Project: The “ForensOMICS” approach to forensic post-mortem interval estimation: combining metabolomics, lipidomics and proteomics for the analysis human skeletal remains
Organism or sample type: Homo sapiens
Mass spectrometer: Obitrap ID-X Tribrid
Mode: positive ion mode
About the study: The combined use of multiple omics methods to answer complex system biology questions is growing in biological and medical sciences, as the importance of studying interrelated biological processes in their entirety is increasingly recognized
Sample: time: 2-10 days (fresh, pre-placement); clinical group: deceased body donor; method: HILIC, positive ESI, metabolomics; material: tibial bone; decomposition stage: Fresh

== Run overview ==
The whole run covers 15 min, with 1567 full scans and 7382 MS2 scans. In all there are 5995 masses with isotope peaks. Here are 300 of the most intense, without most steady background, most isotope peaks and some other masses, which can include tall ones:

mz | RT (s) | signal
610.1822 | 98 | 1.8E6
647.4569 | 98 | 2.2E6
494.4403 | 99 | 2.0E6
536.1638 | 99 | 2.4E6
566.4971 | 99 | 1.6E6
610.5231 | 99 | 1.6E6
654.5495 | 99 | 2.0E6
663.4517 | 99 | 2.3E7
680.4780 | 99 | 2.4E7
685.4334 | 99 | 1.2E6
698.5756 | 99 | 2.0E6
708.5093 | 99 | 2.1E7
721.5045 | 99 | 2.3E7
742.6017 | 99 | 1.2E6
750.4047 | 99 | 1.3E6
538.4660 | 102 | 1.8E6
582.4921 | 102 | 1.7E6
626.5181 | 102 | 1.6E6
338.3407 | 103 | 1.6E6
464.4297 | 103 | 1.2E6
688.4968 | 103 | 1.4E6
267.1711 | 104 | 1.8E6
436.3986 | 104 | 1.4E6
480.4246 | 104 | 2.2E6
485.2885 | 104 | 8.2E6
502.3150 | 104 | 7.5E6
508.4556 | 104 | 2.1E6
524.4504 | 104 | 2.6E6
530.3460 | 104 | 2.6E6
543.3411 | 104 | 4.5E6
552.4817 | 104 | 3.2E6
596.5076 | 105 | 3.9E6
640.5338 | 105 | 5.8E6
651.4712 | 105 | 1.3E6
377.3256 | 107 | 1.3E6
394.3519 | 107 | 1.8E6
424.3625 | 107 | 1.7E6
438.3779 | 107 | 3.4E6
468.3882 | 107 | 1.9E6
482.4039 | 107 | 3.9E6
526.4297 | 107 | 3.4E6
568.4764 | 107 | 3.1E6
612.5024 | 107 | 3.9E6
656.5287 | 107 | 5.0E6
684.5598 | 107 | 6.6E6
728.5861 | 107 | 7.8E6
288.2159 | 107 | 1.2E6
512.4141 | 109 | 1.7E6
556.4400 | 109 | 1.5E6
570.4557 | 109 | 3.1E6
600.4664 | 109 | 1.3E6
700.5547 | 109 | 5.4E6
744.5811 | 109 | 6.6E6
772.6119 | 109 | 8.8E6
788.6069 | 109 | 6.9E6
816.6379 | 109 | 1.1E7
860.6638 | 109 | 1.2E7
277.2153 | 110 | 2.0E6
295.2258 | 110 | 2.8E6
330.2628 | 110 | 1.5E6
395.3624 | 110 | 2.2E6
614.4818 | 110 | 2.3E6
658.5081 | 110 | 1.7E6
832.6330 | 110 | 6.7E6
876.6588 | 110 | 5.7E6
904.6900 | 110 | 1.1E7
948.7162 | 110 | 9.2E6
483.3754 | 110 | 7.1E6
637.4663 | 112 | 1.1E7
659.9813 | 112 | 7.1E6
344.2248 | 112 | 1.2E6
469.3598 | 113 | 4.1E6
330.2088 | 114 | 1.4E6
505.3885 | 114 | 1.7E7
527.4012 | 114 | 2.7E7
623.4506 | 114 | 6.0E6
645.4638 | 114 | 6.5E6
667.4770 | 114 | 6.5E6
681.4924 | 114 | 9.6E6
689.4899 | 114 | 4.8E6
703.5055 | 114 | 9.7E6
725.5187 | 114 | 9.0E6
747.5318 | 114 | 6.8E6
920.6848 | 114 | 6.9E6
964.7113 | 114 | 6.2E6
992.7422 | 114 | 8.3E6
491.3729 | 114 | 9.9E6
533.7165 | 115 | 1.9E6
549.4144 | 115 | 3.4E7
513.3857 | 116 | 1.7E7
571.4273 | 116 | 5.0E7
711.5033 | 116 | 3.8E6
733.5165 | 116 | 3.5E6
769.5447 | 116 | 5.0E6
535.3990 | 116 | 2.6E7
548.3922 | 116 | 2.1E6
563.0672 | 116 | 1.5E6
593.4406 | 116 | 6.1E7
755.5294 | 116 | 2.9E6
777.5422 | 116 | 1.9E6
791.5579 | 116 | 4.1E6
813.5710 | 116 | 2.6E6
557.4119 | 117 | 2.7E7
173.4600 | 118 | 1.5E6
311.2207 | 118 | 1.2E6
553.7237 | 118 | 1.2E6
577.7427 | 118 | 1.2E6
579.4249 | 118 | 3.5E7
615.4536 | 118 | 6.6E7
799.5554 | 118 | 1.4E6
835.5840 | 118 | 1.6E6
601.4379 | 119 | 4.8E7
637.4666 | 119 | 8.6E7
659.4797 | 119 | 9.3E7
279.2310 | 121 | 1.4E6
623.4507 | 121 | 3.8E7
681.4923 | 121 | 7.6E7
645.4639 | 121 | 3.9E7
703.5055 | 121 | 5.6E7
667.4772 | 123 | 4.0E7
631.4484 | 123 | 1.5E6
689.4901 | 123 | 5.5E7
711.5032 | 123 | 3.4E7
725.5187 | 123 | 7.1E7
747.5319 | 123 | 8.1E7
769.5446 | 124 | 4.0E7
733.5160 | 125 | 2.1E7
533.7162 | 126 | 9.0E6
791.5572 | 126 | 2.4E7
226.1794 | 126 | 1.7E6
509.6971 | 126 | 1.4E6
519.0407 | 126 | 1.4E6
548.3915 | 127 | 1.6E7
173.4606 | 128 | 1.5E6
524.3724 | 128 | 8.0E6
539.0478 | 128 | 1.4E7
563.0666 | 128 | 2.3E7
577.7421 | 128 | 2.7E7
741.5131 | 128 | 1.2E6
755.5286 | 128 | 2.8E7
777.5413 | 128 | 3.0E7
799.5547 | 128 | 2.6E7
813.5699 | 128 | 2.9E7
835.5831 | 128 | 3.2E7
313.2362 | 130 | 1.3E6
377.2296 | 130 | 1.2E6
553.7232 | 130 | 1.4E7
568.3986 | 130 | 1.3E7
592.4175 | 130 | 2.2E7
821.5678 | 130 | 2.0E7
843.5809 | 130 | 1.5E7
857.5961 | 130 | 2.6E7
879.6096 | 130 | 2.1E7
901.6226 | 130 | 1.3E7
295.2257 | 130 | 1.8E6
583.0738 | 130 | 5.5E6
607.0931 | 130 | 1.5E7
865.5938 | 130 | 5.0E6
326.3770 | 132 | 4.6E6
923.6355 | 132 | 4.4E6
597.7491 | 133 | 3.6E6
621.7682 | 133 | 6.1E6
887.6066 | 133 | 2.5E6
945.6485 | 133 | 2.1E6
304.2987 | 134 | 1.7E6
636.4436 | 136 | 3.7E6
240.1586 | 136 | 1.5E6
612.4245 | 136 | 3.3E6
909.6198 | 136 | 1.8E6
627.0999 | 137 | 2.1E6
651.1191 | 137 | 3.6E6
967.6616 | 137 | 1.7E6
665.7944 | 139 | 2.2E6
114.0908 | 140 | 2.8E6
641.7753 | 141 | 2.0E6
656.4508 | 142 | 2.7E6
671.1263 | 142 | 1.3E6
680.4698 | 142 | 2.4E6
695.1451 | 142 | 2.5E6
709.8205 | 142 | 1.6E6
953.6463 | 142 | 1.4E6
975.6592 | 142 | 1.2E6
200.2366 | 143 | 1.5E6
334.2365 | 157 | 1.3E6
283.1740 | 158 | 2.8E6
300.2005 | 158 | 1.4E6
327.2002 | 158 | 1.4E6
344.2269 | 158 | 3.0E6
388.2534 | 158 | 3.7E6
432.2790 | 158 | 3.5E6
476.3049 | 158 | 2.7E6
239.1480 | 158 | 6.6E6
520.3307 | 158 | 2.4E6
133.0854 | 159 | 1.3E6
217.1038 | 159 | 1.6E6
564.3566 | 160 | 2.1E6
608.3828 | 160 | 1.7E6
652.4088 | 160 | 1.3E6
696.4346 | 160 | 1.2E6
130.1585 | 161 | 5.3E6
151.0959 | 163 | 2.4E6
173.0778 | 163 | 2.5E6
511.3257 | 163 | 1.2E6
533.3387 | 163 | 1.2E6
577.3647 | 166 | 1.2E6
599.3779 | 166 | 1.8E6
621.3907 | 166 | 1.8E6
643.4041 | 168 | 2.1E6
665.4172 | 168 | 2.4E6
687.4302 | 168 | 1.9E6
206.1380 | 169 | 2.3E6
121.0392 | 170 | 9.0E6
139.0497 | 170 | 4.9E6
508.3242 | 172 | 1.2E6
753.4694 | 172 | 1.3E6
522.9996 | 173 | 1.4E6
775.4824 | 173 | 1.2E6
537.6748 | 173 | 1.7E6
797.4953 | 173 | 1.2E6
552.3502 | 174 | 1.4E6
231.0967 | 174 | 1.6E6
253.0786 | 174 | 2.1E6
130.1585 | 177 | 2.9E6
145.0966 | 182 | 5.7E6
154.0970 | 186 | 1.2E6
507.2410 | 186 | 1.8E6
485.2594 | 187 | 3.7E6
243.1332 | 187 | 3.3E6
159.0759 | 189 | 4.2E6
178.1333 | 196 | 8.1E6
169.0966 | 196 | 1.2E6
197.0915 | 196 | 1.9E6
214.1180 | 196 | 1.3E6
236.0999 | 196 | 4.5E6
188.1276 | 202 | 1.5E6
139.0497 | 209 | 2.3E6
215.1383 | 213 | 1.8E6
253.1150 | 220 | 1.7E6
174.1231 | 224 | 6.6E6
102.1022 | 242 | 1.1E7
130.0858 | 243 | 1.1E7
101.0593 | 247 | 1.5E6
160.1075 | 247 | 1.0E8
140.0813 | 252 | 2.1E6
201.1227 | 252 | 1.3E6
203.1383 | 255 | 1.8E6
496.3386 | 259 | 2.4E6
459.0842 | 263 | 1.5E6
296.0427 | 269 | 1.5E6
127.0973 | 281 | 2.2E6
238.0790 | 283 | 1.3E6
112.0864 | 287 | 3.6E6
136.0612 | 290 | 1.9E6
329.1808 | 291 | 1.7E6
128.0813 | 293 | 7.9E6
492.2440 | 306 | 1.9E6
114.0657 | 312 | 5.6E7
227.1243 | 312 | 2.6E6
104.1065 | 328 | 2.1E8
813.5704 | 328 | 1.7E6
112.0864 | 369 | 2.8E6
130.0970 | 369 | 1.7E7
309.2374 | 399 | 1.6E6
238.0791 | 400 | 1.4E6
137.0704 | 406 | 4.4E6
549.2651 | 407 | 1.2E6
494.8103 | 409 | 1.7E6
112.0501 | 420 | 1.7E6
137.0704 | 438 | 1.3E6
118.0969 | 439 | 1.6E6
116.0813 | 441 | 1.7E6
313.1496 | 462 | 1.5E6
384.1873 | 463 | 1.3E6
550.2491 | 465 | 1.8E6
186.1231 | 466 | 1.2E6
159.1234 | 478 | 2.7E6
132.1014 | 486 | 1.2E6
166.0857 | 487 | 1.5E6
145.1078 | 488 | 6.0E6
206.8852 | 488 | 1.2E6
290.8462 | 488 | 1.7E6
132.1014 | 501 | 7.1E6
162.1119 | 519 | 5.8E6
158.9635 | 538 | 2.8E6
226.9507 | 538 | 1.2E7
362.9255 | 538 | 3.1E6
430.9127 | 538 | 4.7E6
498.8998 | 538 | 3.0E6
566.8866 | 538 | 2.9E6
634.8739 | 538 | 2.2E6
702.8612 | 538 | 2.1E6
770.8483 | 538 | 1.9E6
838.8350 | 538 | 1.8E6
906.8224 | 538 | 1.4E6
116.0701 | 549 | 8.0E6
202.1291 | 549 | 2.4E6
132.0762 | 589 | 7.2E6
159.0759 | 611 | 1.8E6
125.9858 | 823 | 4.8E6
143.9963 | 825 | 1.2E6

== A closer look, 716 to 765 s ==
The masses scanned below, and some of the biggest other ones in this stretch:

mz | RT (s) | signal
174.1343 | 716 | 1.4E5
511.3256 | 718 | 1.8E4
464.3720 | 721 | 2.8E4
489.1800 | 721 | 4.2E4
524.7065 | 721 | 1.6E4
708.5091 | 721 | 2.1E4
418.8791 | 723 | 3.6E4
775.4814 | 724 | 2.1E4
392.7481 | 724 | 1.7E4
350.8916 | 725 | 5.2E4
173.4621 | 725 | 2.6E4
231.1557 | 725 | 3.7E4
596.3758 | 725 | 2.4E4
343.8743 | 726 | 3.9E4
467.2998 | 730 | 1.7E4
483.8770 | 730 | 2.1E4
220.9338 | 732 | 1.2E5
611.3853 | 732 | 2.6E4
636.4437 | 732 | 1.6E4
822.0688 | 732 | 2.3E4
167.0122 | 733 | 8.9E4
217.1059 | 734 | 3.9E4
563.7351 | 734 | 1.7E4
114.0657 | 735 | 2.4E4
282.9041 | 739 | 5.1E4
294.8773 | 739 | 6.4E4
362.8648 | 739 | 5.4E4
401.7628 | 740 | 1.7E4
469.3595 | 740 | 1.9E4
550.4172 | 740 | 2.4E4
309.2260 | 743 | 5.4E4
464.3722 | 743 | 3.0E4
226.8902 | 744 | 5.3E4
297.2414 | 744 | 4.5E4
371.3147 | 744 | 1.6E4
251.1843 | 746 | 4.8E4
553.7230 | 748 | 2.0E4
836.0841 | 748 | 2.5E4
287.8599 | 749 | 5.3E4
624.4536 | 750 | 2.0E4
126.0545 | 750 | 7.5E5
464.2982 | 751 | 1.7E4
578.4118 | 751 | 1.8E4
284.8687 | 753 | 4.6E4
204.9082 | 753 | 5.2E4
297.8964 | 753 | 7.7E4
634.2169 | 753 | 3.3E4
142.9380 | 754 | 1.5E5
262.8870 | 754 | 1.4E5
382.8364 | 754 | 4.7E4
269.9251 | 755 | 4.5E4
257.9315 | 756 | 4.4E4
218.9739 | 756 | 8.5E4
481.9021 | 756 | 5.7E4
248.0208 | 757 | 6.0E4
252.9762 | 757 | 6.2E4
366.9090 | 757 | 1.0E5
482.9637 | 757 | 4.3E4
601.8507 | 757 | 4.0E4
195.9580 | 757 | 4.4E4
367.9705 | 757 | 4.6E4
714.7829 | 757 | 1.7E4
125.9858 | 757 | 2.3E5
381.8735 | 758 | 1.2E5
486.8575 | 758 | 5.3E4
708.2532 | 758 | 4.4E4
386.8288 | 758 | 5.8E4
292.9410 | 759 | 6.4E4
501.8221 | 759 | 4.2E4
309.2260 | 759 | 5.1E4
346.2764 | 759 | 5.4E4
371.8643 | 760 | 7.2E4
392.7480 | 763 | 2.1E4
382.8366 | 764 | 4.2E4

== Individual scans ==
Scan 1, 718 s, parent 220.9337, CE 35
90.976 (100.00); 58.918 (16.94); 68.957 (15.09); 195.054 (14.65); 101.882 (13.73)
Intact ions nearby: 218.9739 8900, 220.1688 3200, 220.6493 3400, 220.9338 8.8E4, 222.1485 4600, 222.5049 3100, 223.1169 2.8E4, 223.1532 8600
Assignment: Likely inorganic or metal-containing ion. (p = 0.65)

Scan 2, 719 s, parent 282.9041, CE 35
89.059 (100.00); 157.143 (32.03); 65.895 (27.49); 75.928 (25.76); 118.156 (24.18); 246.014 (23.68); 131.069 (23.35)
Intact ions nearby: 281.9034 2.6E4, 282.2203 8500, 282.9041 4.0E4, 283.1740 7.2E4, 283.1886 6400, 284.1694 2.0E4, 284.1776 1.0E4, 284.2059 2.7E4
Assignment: Not annotated. The spectrum may be mixed.

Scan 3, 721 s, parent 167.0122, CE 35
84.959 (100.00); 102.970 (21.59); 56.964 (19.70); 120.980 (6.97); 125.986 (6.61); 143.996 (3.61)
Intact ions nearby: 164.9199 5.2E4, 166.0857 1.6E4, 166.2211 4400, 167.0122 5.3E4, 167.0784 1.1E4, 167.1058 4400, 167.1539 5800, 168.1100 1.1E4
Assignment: Likely inorganic or metal-containing ion. (p = 0.80)

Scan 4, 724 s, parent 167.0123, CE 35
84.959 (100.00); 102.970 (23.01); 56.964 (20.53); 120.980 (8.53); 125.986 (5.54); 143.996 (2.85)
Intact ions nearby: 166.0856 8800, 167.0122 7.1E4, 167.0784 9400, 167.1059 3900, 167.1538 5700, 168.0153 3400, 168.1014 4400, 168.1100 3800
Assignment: Reads as calcium adduct ion (CaC5H7N2O2+). (p = 0.75)

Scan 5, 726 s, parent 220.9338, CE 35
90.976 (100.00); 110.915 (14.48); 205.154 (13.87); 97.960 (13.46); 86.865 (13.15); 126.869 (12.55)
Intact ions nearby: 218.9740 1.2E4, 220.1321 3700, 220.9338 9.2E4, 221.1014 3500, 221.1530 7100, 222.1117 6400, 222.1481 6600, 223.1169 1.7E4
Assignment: Likely inorganic or metal-containing ion. (p = 0.65)

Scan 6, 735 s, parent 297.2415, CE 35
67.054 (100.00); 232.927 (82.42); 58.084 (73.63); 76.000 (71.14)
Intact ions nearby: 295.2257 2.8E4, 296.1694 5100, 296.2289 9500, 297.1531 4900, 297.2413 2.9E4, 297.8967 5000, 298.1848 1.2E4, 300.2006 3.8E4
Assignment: Best ion formula, uncertain: C18H33O3+. Some main peaks are unassigned, so the spectrum may be mixed.

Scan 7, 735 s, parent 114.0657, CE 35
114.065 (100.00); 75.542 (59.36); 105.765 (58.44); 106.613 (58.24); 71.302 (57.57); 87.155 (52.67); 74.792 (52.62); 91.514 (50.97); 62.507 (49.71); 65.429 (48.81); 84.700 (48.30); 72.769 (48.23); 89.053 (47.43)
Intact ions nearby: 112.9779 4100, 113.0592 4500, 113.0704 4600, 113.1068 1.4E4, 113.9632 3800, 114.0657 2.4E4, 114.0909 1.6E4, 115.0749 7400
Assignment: Composition C4H8N3O+; not identified further. This scan alone may not settle the call. Some main peaks are unassigned, so the spectrum may be mixed. The spectrum may be mixed.

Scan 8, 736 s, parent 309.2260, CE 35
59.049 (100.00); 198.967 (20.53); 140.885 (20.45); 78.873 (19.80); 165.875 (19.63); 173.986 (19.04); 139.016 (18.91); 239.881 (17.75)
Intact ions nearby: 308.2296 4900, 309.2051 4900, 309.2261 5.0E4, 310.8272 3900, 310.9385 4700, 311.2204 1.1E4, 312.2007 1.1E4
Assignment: [M+H]+ of C15H32O6; best candidate, uncertain: PPG (5), CC(O)COC(C)COC(C)COC(C)COC(C)CO. Some main peaks are unassigned, so the spectrum may be mixed.

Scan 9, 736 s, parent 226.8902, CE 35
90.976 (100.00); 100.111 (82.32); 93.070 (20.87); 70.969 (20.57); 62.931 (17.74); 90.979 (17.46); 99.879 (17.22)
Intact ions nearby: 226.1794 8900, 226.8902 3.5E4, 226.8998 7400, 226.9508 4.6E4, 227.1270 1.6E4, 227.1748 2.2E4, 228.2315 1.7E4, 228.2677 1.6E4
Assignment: Likely inorganic or metal-containing ion. This scan alone may not settle the call. (p = 0.78) The spectrum may be mixed.

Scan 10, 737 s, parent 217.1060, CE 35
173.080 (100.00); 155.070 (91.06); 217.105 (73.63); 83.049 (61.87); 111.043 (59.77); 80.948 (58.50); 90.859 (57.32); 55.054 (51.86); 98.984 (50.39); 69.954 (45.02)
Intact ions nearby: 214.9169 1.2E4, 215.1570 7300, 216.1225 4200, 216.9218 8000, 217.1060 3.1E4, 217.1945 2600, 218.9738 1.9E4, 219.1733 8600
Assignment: Likely formula C10H16O5 ([M+H]+, ion C10H17O5+). (p = 0.73).
Assigned peaks: m/z 217.105 precursor; m/z 173.080 C8H13O4+ (C2H4O lost); m/z 155.070 C8H11O3+ (C2H6O2 lost); m/z 111.043 C6H7O2+; m/z 83.049 C5H7O+; m/z 55.054 C4H7+

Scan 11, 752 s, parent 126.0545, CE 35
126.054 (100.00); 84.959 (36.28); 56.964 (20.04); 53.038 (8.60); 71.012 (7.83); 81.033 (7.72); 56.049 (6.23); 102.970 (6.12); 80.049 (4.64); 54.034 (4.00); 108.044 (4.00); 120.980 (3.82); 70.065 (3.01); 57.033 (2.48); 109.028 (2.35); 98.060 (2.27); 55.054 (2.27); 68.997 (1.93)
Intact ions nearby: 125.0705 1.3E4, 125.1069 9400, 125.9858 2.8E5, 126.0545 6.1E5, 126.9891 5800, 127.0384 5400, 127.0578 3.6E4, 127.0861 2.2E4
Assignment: Likely formula C6H7NO2 ([M+H]+, ion C6H8NO2+).

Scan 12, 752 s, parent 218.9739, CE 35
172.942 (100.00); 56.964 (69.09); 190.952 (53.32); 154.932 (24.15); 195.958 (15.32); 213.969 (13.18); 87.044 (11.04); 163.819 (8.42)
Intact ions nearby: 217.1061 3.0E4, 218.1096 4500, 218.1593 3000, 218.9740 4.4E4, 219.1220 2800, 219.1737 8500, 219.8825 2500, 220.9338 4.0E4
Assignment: Likely inorganic or metal-containing ion. (p = 0.80)

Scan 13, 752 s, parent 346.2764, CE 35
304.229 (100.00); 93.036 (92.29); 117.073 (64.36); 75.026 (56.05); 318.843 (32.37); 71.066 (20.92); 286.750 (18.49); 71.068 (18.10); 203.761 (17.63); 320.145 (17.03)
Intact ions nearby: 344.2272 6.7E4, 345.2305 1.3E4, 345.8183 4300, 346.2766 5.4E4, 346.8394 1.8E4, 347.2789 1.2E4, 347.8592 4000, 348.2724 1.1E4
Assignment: Losses from the precursor: C3H6 to 304.229. Candidate ion formulas, none certain: C19H40NO2S+ 0.27.

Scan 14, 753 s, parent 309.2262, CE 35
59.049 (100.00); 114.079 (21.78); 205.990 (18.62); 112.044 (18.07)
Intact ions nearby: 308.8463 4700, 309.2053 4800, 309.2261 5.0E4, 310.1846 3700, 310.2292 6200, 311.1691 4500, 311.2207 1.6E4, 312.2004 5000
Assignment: [M+H]+ of C15H32O6; best candidate, uncertain: PPG (5), CC(O)COC(C)COC(C)COC(C)COC(C)CO. (p = 0.60).
Assigned peaks: m/z 59.049 C3H7O+
Candidates for C15H32O6 [M+H]+, with the chance of each: PPG (5), CC(O)COC(C)COC(C)COC(C)COC(C)CO 0.60; something else 0.40

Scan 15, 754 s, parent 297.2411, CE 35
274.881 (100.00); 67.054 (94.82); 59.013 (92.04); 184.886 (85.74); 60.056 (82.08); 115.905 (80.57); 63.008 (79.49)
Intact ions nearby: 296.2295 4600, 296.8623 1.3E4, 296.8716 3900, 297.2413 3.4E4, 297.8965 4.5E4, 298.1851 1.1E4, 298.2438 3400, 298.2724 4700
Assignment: Best ion formula, uncertain: C18H33O3+. (p = 0.66).
Assigned peaks: m/z 67.054 C5H7+; m/z 63.008 CH3O3+; m/z 59.013 C2H3O2+

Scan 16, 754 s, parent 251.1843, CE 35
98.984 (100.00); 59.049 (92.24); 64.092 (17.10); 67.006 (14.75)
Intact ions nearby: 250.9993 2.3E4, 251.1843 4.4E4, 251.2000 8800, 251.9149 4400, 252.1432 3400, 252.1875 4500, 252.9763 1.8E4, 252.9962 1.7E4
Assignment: Composition C12H27O5+; not identified further. This scan alone may not settle the call. Some main peaks are unassigned, so the spectrum may be mixed.

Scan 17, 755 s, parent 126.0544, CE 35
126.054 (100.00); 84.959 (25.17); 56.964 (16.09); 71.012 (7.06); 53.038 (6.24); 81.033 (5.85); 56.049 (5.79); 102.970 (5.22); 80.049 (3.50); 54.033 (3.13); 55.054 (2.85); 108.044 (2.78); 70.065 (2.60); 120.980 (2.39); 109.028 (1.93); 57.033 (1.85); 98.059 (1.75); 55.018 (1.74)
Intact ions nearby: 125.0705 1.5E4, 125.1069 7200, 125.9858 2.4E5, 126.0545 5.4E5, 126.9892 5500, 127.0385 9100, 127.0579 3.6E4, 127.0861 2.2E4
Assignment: Likely formula C6H7NO2 ([M+H]+, ion C6H8NO2+).

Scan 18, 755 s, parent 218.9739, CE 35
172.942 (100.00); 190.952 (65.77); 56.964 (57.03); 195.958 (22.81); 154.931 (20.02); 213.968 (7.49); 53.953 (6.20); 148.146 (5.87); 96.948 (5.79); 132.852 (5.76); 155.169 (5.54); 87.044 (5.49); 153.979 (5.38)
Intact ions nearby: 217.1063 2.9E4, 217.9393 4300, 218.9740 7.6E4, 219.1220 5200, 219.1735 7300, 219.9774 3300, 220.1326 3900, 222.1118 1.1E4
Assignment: Likely inorganic or metal-containing ion. (p = 0.80)

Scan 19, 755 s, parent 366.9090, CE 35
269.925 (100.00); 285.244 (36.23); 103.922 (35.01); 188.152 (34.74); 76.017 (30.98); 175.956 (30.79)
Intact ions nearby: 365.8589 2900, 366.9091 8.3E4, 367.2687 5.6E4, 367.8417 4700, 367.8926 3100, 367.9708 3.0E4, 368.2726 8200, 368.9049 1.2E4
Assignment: Likely inorganic or metal-containing ion. This scan alone may not settle the call. (p = 0.78)

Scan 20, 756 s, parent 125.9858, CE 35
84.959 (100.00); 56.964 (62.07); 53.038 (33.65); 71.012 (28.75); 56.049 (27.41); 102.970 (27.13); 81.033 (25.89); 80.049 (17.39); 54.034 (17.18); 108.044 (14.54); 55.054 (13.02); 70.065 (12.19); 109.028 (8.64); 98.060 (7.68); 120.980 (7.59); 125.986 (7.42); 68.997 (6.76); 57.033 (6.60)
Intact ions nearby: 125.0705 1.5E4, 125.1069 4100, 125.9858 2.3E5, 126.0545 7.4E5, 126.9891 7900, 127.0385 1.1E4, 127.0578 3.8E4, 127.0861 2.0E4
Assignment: Unknown. The spectrum may be mixed.

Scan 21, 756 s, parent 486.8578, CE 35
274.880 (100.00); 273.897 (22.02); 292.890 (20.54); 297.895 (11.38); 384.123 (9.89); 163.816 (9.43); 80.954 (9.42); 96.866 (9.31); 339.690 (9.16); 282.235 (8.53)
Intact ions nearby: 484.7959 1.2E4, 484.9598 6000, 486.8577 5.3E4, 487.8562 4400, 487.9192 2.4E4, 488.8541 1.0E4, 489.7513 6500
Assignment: Likely inorganic or metal-containing ion. (p = 0.80)

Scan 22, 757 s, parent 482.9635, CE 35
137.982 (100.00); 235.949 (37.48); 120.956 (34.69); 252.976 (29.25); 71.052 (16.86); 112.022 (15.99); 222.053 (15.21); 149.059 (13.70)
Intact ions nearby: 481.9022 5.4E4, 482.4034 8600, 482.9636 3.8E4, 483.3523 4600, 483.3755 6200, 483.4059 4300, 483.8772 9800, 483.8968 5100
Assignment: Likely inorganic or metal-containing ion. (p = 0.80)

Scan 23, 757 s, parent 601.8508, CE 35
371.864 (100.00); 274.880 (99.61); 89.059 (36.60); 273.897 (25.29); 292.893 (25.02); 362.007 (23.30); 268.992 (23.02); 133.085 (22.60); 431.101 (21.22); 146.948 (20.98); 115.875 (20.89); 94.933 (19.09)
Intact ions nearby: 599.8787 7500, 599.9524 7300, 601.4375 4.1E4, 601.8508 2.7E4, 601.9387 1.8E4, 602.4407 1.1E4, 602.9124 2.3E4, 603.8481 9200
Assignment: Likely inorganic or metal-containing ion. (p = 0.80) The spectrum may be mixed.

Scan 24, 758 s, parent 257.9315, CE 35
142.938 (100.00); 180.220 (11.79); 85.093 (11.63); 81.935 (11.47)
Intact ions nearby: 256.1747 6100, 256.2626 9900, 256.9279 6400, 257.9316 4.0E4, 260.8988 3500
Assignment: Likely inorganic or metal-containing ion. (p = 0.65)

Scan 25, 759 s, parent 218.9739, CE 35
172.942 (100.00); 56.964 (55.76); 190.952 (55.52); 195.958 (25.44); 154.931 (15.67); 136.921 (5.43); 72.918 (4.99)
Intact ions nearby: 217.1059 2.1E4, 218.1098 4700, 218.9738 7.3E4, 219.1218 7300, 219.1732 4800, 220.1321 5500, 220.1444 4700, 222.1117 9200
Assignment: Likely inorganic or metal-containing ion. (p = 0.80)

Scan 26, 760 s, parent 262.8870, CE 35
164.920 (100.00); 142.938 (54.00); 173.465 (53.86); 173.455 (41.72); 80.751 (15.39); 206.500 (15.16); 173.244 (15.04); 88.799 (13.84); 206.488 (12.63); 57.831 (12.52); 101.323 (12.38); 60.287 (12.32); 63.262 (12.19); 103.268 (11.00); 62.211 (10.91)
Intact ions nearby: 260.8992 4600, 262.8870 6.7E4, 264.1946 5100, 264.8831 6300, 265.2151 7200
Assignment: Likely inorganic or metal-containing ion. This scan alone may not settle the call. (p = 0.78)

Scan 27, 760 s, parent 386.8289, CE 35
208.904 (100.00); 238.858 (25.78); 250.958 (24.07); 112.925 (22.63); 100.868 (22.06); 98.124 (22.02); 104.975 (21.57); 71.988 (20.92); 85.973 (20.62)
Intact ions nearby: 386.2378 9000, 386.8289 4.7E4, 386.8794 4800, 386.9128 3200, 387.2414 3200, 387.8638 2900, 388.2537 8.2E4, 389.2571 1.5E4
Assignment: Likely inorganic or metal-containing ion. (p = 0.65)

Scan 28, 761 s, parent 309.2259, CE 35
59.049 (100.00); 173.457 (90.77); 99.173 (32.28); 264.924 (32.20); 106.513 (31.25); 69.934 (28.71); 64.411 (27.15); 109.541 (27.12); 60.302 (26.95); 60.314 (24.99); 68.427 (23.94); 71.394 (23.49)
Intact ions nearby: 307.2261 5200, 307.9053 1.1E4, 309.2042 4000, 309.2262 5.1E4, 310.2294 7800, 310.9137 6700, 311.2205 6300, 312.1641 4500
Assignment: [M+H]+ of C15H32O6; best candidate, uncertain: PPG (5), CC(O)COC(C)COC(C)COC(C)COC(C)CO. Some main peaks are unassigned, so the spectrum may be mixed.

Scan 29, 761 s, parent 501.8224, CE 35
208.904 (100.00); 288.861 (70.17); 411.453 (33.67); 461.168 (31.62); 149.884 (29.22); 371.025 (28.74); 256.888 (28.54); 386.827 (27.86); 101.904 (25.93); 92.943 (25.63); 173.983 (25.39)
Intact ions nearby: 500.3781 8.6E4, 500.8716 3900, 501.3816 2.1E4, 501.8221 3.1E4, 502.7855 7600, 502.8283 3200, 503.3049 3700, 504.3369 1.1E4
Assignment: Likely inorganic or metal-containing ion. (p = 0.65)

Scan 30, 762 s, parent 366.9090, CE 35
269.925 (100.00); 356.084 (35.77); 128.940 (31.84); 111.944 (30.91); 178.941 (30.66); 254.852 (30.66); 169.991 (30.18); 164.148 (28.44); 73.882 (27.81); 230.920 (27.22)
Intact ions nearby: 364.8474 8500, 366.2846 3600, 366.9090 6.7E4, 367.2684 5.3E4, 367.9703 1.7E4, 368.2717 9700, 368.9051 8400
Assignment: Likely inorganic or metal-containing ion. (p = 0.65)

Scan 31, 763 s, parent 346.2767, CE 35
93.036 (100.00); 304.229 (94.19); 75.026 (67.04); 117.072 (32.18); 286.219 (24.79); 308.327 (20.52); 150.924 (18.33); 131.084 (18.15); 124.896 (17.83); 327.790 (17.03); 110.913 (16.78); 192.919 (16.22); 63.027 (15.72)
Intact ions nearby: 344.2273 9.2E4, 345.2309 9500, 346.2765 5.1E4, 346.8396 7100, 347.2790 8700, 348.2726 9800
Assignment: Losses from the precursor: C3H6 to 304.229. Candidate ion formulas, none certain: C19H40NO2S+ 0.10.

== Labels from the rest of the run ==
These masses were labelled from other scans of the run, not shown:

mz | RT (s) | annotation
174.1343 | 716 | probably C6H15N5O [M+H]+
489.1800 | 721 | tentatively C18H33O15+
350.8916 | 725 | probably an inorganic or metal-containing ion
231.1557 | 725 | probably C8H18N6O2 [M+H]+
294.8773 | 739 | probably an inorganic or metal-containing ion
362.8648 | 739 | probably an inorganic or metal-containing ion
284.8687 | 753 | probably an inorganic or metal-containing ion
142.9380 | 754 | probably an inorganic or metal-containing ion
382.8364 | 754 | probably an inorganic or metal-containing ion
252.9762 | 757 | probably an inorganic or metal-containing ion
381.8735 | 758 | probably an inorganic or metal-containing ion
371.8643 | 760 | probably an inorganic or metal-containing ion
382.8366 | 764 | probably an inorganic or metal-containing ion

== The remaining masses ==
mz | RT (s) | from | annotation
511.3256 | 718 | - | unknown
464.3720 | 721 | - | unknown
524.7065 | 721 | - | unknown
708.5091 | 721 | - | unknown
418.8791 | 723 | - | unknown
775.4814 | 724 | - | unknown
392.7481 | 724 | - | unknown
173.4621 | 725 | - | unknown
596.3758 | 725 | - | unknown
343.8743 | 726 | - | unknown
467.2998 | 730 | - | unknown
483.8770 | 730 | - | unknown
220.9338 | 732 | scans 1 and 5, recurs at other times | probably an inorganic or metal-containing ion (perhaps background, or a peak's tail)
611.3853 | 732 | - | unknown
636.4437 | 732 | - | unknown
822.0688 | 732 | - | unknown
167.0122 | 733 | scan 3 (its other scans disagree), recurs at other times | probably an inorganic or metal-containing ion (perhaps background, or a peak's tail)
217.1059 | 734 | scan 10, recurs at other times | probably C10H16O5 [M+H]+ (perhaps background, or a peak's tail)
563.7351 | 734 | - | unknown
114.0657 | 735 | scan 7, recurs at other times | probably C4H8N3O+ (the spectrum may be mixed) (perhaps background, or a peak's tail)
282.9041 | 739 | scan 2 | unknown
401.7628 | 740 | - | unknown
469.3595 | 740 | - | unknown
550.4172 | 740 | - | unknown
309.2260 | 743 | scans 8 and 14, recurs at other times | tentatively PPG (5), C15H32O6 [M+H]+ (the spectrum may be mixed), usually a lab contaminant (perhaps background, or a peak's tail)
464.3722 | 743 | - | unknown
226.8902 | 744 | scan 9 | probably an inorganic or metal-containing ion
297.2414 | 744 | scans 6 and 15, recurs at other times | tentatively C18H33O3+ (the spectrum may be mixed) (perhaps background, or a peak's tail)
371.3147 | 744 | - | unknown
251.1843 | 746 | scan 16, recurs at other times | probably C12H27O5+ (the spectrum may be mixed) (perhaps background, or a peak's tail)
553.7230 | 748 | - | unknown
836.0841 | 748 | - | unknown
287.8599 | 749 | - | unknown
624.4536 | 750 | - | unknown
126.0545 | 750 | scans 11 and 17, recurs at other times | probably C6H7NO2 [M+H]+ (perhaps background, or a peak's tail)
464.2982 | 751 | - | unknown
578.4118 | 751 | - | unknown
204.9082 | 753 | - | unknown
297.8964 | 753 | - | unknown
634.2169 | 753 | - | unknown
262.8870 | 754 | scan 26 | probably an inorganic or metal-containing ion
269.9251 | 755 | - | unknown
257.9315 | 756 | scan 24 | probably an inorganic or metal-containing ion
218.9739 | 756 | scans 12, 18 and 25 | probably an inorganic or metal-containing ion
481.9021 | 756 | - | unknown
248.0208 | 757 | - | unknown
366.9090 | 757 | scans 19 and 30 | probably an inorganic or metal-containing ion
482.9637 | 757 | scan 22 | probably an inorganic or metal-containing ion
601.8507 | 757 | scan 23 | probably an inorganic or metal-containing ion
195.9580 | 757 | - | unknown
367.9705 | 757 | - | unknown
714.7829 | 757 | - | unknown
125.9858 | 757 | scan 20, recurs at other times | unknown (perhaps background, or a peak's tail)
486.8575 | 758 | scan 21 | probably an inorganic or metal-containing ion
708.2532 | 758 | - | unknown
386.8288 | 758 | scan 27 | probably an inorganic or metal-containing ion
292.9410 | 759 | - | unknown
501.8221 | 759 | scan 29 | probably an inorganic or metal-containing ion
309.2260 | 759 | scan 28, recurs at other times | tentatively PPG (5), C15H32O6 [M+H]+ (the spectrum may be mixed), usually a lab contaminant (perhaps background, or a peak's tail)
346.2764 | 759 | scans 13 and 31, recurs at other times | unknown (perhaps background, or a peak's tail)
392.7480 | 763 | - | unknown